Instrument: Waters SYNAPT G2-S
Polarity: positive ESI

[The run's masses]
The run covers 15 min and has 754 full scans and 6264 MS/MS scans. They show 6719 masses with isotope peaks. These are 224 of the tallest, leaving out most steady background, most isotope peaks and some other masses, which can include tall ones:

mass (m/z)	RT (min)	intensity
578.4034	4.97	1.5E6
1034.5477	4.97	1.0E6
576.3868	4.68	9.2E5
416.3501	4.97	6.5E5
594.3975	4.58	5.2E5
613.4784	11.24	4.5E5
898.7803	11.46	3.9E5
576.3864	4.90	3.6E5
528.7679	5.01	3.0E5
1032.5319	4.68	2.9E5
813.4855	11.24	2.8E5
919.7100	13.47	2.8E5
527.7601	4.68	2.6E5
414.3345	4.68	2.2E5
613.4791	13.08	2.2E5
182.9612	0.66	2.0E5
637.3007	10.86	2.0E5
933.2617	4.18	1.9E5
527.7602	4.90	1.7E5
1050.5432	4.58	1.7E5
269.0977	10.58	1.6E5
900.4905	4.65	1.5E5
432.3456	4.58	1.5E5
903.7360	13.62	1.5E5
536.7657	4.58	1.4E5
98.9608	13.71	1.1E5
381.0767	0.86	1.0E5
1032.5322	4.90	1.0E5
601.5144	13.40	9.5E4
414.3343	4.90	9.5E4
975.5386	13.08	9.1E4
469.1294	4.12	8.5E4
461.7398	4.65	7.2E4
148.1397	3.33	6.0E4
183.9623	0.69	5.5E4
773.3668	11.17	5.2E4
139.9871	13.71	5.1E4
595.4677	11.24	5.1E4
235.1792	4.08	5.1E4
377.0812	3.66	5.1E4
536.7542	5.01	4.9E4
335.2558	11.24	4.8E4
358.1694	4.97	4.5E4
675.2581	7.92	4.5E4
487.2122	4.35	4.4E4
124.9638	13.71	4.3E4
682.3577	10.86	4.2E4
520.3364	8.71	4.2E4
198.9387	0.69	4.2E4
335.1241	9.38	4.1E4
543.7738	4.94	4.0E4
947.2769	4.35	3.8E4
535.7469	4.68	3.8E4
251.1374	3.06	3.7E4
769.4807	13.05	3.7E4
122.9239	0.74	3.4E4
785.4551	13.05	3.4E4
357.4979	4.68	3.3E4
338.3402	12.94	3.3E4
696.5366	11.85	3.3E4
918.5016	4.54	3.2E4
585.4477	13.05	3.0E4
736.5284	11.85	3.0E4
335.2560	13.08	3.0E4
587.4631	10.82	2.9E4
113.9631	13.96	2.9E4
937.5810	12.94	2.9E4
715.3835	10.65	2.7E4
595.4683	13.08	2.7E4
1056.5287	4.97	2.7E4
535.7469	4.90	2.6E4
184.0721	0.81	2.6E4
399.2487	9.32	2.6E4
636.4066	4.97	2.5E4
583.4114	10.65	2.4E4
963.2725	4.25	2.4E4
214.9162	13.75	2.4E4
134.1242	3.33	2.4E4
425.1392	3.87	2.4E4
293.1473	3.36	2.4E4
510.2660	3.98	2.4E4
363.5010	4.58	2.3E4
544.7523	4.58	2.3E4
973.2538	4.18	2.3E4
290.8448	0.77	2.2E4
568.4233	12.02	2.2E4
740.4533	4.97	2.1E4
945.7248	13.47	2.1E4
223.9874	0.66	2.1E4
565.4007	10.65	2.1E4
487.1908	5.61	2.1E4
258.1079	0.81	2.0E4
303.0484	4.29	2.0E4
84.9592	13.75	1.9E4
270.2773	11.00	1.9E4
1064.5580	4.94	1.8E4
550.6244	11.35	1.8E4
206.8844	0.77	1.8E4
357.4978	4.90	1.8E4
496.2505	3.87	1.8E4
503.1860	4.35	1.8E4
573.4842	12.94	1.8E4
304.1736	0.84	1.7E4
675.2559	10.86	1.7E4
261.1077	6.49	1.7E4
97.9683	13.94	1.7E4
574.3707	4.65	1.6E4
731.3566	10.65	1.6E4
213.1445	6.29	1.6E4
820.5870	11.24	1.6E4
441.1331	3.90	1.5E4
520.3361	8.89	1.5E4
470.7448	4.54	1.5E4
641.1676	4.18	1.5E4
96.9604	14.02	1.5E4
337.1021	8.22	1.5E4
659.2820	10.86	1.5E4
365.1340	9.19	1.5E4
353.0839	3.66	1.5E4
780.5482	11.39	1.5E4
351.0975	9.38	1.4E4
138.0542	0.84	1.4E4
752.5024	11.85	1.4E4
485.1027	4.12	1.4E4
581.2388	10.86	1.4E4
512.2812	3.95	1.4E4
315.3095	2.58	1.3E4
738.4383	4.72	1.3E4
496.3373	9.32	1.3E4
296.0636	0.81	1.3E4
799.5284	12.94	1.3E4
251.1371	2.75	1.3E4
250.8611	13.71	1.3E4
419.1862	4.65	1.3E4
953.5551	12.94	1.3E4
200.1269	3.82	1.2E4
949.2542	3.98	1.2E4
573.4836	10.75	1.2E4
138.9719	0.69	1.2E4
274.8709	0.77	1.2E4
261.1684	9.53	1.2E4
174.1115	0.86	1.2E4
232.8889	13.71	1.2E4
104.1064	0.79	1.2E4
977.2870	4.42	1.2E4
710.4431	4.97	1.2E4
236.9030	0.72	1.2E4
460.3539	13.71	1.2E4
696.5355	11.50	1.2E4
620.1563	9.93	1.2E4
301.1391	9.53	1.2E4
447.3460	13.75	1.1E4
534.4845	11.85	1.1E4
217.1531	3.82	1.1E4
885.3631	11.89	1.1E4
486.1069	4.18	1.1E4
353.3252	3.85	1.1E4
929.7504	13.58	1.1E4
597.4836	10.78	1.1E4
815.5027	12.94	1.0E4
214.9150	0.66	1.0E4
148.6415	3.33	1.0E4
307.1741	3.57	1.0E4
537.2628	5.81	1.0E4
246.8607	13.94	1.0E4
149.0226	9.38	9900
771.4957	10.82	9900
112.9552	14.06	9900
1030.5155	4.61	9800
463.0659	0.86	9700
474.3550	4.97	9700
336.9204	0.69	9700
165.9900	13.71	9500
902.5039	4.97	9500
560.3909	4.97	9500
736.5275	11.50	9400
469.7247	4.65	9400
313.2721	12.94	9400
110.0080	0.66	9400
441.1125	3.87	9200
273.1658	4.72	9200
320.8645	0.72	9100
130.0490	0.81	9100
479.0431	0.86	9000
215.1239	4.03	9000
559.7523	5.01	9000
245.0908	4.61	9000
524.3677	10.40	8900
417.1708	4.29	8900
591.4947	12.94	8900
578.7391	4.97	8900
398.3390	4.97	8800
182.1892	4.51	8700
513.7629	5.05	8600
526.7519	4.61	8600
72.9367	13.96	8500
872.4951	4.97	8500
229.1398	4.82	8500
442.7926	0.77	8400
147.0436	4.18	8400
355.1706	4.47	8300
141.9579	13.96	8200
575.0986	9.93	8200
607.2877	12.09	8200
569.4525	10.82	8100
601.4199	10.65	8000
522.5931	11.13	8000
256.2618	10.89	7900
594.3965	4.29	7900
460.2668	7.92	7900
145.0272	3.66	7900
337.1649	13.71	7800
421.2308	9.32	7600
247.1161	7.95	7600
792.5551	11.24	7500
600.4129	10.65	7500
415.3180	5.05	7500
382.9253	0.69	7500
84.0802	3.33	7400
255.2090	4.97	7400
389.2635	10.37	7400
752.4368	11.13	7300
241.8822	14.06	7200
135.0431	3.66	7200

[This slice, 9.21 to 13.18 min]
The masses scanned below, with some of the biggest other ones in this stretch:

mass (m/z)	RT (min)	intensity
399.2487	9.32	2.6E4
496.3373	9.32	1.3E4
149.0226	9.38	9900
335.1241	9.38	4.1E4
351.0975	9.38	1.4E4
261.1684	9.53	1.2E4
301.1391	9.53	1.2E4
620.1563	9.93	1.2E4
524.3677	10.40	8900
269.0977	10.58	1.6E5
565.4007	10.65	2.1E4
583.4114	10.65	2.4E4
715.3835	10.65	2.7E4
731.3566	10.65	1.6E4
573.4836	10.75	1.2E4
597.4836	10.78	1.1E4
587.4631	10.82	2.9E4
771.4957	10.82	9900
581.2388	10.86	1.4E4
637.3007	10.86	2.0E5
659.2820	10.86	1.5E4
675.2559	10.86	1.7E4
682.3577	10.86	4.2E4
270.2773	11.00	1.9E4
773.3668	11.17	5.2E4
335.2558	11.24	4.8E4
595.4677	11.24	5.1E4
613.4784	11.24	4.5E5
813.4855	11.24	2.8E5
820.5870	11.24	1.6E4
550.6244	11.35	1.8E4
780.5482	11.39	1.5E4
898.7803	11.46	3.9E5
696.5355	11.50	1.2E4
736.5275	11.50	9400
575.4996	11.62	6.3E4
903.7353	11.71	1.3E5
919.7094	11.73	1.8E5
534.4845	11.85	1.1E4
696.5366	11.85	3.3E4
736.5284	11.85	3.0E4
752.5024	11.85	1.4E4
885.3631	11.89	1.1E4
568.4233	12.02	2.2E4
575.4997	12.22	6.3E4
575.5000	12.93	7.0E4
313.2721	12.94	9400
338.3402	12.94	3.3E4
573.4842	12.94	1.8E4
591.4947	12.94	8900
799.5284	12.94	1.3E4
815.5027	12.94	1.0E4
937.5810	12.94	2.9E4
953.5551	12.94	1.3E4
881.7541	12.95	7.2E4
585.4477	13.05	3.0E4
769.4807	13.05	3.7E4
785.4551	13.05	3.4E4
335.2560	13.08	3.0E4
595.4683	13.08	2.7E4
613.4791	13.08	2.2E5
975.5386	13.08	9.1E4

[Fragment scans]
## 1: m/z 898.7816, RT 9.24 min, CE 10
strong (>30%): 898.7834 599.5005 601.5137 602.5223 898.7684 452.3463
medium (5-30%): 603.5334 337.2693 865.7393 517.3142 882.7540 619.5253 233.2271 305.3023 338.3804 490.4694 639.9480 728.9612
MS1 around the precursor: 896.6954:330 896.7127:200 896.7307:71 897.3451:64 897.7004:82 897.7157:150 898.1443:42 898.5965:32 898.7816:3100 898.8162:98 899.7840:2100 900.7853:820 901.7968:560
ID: Level 3: TG 54:5 | C57H100O6 | [M+NH4]+.
Peak assignments: 233.2271 C17H29+; 452.3463 C27H48O5+•; 599.5005 C39H67O4+; 601.5137 C39H69O4+; 602.5223 C39H70O4+•; 603.5334 C39H71O4+; 619.5253 C39H71O5+; 882.7540 C56H100NO6+; 898.7834 precursor

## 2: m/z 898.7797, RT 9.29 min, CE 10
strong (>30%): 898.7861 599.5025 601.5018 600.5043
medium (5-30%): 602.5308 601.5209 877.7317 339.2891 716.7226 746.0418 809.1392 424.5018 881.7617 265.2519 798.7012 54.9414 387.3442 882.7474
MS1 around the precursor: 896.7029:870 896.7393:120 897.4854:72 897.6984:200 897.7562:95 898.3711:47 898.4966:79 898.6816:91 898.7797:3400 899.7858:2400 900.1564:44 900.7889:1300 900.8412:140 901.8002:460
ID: Composition C57H104NO6+; not identified further. Confidence 0.93. Class: Glycerolipids.
Peak assignments: 265.2519 C18H33O+; 339.2891 C21H39O3+; 387.3442 C23H47O4+; 599.5025 C39H67O4+; 601.5018 C38H67NO4+•; 601.5209 C39H69O4+; 602.5308 C35H72NO6+; 716.7226 C48H94NO2+; 798.7012 C52H94O5+•; 881.7617 C57H101O6+; 882.7474 C56H100NO6+; 898.7861 precursor

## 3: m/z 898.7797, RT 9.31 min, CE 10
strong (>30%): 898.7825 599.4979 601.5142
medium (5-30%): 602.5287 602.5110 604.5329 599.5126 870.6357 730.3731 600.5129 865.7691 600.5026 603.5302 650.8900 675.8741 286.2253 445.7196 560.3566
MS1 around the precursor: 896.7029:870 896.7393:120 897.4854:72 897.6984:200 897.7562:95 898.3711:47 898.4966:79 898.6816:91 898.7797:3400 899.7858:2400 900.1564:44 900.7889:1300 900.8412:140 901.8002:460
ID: Composition C57H104NO6+; not identified further. Confidence 0.90.
Peak assignments: 599.4979 C39H67O4+; 600.5129 C39H68O4+•; 601.5142 C39H69O4+; 602.5110 C38H68NO4+; 602.5287 C39H70O4+•; 898.7825 precursor

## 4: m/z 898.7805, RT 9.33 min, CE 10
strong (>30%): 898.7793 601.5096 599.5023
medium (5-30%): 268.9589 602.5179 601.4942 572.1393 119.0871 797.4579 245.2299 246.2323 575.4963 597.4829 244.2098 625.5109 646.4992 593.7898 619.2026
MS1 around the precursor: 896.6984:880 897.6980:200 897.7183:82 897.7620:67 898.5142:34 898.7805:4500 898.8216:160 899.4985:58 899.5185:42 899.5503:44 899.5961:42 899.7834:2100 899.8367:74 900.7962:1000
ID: triacylglycerol; TG 54:5; C57H100O6; [M+NH4]+.
Peak assignments: 246.2323 C18H30+•; 597.4829 C39H65O4+; 599.5023 C39H67O4+; 646.4992 C39H68NO6+; 898.7793 precursor

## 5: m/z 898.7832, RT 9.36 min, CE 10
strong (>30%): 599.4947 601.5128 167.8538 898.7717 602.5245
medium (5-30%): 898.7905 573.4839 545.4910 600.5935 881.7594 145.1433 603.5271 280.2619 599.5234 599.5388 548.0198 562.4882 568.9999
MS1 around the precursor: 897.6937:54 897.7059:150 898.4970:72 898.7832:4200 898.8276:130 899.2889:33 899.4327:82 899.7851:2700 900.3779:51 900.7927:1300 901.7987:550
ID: [M+NH4]+ of TG 54:5, C57H100O6 (rule-based lipid annotation).
Peak assignments: 280.2619 C18H34NO+; 545.4910 C36H65O3+; 573.4839 C37H65O4+; 599.5234 C36H71O6+; 599.5388 C40H71O3+; 600.5935 C37H78NO4+; 601.5128 C39H69O4+; 602.5245 C39H70O4+•; 881.7594 C57H101O6+; 898.7905 precursor

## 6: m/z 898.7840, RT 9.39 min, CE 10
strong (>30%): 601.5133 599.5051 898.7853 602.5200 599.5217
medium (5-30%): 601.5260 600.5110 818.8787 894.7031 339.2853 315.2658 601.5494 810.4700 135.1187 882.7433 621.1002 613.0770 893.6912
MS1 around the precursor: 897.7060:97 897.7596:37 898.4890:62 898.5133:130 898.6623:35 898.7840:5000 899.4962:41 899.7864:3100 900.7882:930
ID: Best ion formula, uncertain: C57H104NO6+. Confidence 0.81.
Peak assignments: 315.2658 C22H35O+; 599.5051 C39H67O4+; 599.5217 C36H71O6+; 601.5133 C39H69O4+; 601.5494 C40H73O3+; 898.7853 precursor

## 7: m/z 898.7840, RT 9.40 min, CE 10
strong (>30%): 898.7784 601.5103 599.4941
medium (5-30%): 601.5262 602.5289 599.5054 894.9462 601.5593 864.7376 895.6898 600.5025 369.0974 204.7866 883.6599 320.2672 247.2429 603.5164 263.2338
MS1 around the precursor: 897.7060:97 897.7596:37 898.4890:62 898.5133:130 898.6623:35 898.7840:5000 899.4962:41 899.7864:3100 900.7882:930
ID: Composition C57H104NO6+; not identified further. This scan alone may not settle the call.

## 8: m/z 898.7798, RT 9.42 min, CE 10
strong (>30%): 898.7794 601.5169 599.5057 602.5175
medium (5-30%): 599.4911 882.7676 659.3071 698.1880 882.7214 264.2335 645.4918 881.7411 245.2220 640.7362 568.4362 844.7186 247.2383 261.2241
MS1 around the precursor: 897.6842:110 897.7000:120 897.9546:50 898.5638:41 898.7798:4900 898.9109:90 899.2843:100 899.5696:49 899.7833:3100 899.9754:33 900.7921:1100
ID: Composition C57H104NO6+; not identified further. Confidence 0.99.
Peak assignments: 599.4911 C38H65NO4+•; 601.5169 C39H69O4+; 645.4918 C39H67NO6+•; 882.7676 C57H102O6+•; 898.7794 precursor

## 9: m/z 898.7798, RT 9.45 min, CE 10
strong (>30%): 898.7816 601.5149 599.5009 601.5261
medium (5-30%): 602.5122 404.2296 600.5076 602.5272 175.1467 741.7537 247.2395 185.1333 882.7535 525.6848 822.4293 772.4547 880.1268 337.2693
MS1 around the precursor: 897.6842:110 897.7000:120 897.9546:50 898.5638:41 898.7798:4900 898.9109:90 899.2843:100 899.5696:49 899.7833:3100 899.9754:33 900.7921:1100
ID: Composition C57H104NO6+; not identified further. Confidence 0.96. Class: Glycerolipids.
Peak assignments: 175.1467 C13H19+; 247.2395 C18H31+; 599.5009 C39H67O4+; 600.5076 C39H68O4+•; 601.5149 C39H69O4+; 602.5122 C38H68NO4+; 602.5272 C39H70O4+•; 882.7535 C56H100NO6+; 898.7816 precursor

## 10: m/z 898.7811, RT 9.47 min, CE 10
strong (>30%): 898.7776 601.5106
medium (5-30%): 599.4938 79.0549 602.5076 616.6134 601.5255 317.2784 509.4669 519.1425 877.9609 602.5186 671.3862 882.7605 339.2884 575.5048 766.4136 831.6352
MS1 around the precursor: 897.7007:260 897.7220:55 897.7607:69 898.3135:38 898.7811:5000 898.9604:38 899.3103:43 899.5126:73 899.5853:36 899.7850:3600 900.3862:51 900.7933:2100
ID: Composition C57H104NO6+; not identified further. This scan alone may not settle the call.

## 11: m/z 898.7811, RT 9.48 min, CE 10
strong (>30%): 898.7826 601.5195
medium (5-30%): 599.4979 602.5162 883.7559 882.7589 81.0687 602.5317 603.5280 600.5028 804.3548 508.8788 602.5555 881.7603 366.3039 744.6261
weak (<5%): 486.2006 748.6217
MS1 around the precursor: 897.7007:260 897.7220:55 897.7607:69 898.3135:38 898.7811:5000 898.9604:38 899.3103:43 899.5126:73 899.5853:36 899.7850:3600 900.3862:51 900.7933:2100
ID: Composition C57H104NO6+; not identified further. Confidence 0.97.
Peak assignments: 81.0687 C6H9+; 599.4979 C39H67O4+; 601.5195 C39H69O4+; 602.5162 C38H68NO4+; 602.5317 C35H72NO6+; 744.6261 C47H84O6+•; 881.7603 C57H101O6+; 882.7589 C57H102O6+•; 883.7559 C56H101NO6+•; 898.7826 precursor

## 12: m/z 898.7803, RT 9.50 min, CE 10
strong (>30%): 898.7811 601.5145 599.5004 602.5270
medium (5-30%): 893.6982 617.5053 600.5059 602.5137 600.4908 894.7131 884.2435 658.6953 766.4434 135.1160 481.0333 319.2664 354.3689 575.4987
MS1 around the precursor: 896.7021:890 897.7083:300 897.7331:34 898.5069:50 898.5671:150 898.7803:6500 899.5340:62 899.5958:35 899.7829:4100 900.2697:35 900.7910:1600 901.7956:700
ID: Composition C57H104NO6+; not identified further. Confidence 0.97.
Peak assignments: 135.1160 C10H15+; 575.4987 C37H67O4+; 599.5004 C39H67O4+; 601.5145 C39H69O4+; 602.5137 C38H68NO4+; 602.5270 C39H70O4+•; 898.7811 precursor

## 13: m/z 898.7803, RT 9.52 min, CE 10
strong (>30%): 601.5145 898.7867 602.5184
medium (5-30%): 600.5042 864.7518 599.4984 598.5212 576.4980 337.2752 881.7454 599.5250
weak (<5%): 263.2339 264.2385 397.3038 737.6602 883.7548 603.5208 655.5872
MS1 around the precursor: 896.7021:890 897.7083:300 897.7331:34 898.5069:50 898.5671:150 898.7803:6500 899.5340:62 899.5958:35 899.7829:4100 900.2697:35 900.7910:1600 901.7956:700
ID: Level 3: TG 54:5 | C57H100O6 | [M+NH4]+.
Peak assignments: 576.4980 C36H66NO4+; 598.5212 C39H68NO3+; 599.4984 C39H67O4+; 601.5145 C39H69O4+; 655.5872 C40H79O6+; 737.6602 C46H89O6+; 898.7867 precursor

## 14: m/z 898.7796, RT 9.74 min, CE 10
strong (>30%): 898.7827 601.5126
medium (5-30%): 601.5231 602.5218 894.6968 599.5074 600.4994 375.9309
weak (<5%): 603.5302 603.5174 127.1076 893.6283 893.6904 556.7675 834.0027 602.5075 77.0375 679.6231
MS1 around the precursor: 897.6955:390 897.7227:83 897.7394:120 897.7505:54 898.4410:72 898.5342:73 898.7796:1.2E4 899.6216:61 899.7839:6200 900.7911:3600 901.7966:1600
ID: Composition C57H104NO6+; not identified further.

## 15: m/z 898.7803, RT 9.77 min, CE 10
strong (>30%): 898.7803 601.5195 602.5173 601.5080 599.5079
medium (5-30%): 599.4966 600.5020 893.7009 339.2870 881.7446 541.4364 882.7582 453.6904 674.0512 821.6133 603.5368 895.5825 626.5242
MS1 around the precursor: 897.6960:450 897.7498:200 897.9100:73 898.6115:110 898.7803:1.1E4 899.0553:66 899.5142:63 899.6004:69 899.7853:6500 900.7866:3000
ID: Composition C57H104NO6+; not identified further. Confidence 0.97. Class: Glycerolipids. This scan alone may not settle the call.
Peak assignments: 339.2870 C21H39O3+; 601.5080 C38H67NO4+•; 601.5195 C39H69O4+; 882.7582 C57H102O6+•; 898.7803 precursor

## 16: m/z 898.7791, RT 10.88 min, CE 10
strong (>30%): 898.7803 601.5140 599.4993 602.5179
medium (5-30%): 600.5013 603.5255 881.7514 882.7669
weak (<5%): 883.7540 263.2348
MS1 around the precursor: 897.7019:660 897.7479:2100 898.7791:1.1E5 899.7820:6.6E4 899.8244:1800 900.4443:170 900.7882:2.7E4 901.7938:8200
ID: triacylglycerol; TG 54:5; C57H100O6; [M+NH4]+.
Peak assignments: 263.2348 C18H31O+; 599.4993 C39H67O4+; 601.5140 C39H69O4+; 881.7514 C57H101O6+; 898.7803 precursor

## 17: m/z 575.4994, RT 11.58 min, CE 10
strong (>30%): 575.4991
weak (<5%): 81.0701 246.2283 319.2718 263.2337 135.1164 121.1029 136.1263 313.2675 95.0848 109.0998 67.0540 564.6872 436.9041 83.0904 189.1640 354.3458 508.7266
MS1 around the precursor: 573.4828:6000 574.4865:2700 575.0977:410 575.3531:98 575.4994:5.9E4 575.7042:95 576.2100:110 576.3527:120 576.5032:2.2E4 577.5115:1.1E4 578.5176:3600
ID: Best ion formula, uncertain: C37H67O4+.

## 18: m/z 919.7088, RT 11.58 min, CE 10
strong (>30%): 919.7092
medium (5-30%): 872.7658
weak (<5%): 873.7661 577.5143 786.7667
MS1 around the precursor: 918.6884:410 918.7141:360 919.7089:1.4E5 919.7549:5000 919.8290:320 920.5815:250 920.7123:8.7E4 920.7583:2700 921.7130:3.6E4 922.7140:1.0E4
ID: Best ion formula, uncertain: C57H100KO6+. Another ion of the same compound would help confirm this.

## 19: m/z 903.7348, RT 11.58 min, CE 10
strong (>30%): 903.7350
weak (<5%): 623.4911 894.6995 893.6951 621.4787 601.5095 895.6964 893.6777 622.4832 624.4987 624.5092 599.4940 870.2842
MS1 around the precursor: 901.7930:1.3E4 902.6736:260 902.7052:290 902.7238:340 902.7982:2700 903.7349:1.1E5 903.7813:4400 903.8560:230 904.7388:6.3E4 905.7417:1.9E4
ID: Composition C57H100NaO6+; not identified further. This scan alone may not settle the call.

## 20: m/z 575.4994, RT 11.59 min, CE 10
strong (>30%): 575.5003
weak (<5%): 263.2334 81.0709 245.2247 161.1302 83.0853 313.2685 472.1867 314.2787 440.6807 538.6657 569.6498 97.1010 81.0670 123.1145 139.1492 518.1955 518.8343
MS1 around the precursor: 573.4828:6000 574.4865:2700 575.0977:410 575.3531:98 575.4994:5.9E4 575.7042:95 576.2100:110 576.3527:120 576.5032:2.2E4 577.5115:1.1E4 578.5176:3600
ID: Best ion formula, uncertain: C37H67O4+.

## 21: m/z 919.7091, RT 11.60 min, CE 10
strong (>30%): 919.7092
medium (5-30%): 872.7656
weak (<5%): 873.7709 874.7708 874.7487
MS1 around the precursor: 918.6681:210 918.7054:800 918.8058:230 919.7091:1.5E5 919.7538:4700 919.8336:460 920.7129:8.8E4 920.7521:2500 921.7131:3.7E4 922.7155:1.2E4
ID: Best ion formula, uncertain: C57H100KO6+. Another ion of the same compound would help confirm this.

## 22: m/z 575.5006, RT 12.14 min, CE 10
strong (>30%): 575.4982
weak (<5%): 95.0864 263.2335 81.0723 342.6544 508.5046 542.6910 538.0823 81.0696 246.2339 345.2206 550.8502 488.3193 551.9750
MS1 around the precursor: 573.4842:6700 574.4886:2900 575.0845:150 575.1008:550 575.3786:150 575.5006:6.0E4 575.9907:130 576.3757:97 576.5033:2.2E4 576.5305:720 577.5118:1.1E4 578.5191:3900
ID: Best ion formula, uncertain: C37H67O4+. This scan alone may not settle the call.

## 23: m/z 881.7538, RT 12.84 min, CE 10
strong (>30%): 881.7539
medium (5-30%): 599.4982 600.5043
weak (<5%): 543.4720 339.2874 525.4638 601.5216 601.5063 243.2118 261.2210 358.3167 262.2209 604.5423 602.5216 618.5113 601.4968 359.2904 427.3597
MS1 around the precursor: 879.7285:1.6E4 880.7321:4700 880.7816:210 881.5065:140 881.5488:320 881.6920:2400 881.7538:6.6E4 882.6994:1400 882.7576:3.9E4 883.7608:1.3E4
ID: Best ion formula, uncertain: C57H101O6+.
Peak assignments: 261.2210 C18H29O+; 339.2874 C21H39O3+; 525.4638 C36H61O2+; 543.4720 C36H63O3+; 599.4982 C39H67O4+; 881.7539 precursor

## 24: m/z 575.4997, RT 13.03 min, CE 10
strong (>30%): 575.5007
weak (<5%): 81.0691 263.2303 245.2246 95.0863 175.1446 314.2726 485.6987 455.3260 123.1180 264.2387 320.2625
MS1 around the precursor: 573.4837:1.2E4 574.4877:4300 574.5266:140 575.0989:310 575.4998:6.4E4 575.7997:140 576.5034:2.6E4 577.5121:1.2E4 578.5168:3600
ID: Best ion formula, uncertain: C37H67O4+.

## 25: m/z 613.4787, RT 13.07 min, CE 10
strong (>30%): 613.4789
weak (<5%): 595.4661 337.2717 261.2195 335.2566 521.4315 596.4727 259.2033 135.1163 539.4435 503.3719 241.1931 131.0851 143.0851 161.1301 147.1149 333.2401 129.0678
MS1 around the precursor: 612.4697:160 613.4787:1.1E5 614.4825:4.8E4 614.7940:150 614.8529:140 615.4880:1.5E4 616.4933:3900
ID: Likely formula C39H64O5 ([M+H]+, ion C39H65O5+). Confidence 0.89. Class: Glycerolipids.
Peak assignments: 131.0851 C10H11+; 135.1163 C10H15+; 143.0851 C11H11+; 241.1931 C18H25+; 259.2033 C18H27O+; 261.2195 C18H29O+; 333.2401 C21H33O3+; 335.2566 C21H35O3+; 337.2717 C21H37O3+; 503.3719 C31H51O5+; 521.4315 C36H57O2+; 539.4435 C36H59O3+; 595.4661 C39H63O4+; 613.4789 precursor

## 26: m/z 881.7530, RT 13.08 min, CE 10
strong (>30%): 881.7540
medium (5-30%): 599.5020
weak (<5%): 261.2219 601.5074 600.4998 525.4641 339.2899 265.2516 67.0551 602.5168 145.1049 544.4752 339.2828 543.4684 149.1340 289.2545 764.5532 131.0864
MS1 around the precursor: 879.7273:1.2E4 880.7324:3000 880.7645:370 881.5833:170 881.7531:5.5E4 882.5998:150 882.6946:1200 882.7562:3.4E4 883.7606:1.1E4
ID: Likely formula C57H100O6 ([M+H]+, ion C57H101O6+). Confidence 0.74.
Peak assignments: 261.2219 C18H29O+; 265.2516 C18H33O+; 339.2899 C21H39O3+; 525.4641 C36H61O2+; 599.5020 C39H67O4+; 881.7540 precursor

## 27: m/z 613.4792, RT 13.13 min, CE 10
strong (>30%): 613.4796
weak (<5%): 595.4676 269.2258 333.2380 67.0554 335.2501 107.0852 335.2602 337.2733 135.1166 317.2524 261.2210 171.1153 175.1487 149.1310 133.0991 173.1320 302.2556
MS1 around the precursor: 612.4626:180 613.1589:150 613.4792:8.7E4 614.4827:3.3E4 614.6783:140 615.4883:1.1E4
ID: Best ion formula, uncertain: C39H65O5+.
Peak assignments: 107.0852 C8H11+; 135.1166 C10H15+; 149.1310 C11H17+; 171.1153 C13H15+; 173.1320 C13H17+; 261.2210 C18H29O+; 269.2258 C20H29+; 337.2733 C21H37O3+; 595.4676 C39H63O4+; 613.4796 precursor

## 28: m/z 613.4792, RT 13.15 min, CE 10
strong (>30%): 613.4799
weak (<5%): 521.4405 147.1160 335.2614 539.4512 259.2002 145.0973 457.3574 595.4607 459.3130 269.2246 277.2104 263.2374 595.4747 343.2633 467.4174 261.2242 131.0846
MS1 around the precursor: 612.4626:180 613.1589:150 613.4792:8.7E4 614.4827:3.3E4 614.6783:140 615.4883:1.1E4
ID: Composition C39H65O5+; not identified further. This scan alone may not settle the call.

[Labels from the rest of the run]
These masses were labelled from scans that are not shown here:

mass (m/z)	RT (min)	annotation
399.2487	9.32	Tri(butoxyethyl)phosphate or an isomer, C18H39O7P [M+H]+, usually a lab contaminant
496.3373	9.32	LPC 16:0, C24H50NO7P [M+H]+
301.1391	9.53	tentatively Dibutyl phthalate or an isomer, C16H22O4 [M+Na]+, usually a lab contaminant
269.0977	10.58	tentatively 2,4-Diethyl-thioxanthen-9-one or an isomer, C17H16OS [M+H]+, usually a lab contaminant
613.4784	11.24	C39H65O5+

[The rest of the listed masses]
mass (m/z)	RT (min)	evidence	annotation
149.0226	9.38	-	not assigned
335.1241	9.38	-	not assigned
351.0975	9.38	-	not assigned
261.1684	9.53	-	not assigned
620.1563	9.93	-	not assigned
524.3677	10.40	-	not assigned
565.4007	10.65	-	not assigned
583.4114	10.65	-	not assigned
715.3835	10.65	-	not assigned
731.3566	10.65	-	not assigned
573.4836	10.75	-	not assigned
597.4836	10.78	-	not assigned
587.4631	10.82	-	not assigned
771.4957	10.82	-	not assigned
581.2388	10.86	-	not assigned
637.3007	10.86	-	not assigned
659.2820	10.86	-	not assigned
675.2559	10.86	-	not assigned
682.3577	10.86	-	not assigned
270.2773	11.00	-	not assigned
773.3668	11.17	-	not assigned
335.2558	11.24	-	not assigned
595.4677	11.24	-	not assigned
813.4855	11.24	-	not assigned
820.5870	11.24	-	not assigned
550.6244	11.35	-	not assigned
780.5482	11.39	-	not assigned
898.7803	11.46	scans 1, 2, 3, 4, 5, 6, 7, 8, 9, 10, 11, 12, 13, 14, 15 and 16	TG 54:5, C57H100O6 [M+NH4]+
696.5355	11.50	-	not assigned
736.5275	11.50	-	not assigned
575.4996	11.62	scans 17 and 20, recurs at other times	tentatively C37H67O4+ (perhaps background, or a peak's tail)
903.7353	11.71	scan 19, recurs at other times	probably C57H100NaO6+ (perhaps background, or a peak's tail)
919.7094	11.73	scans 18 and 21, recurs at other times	tentatively C57H100KO6+ (perhaps background, or a peak's tail)
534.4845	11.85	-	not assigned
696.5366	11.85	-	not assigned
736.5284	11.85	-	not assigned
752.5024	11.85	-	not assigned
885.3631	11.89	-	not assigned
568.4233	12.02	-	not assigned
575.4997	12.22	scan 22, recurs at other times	tentatively C37H67O4+ (perhaps background, or a peak's tail)
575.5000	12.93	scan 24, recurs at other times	tentatively C37H67O4+ (perhaps background, or a peak's tail)
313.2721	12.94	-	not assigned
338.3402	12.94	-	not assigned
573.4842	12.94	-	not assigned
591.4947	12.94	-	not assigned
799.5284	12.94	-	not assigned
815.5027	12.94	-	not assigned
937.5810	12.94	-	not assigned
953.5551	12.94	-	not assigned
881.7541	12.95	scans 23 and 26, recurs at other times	probably C57H100O6 [M+H]+ (perhaps background, or a peak's tail)
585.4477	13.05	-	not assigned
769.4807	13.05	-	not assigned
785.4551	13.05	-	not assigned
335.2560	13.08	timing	probably an in-source fragment of the molecule that gives 613.4791 (C39H64O5)
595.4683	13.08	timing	probably [M+H-H2O]+ of the molecule that gives 613.4791 (C39H64O5)
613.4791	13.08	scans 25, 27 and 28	probably C39H64O5 [M+H]+
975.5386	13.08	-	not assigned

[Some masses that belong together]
- At 13.08 min, 3 masses probably come from one molecule, C39H64O5: 613.4791 [M+H]+, 595.4683 [M+H-H2O]+ and 335.2560 fragment.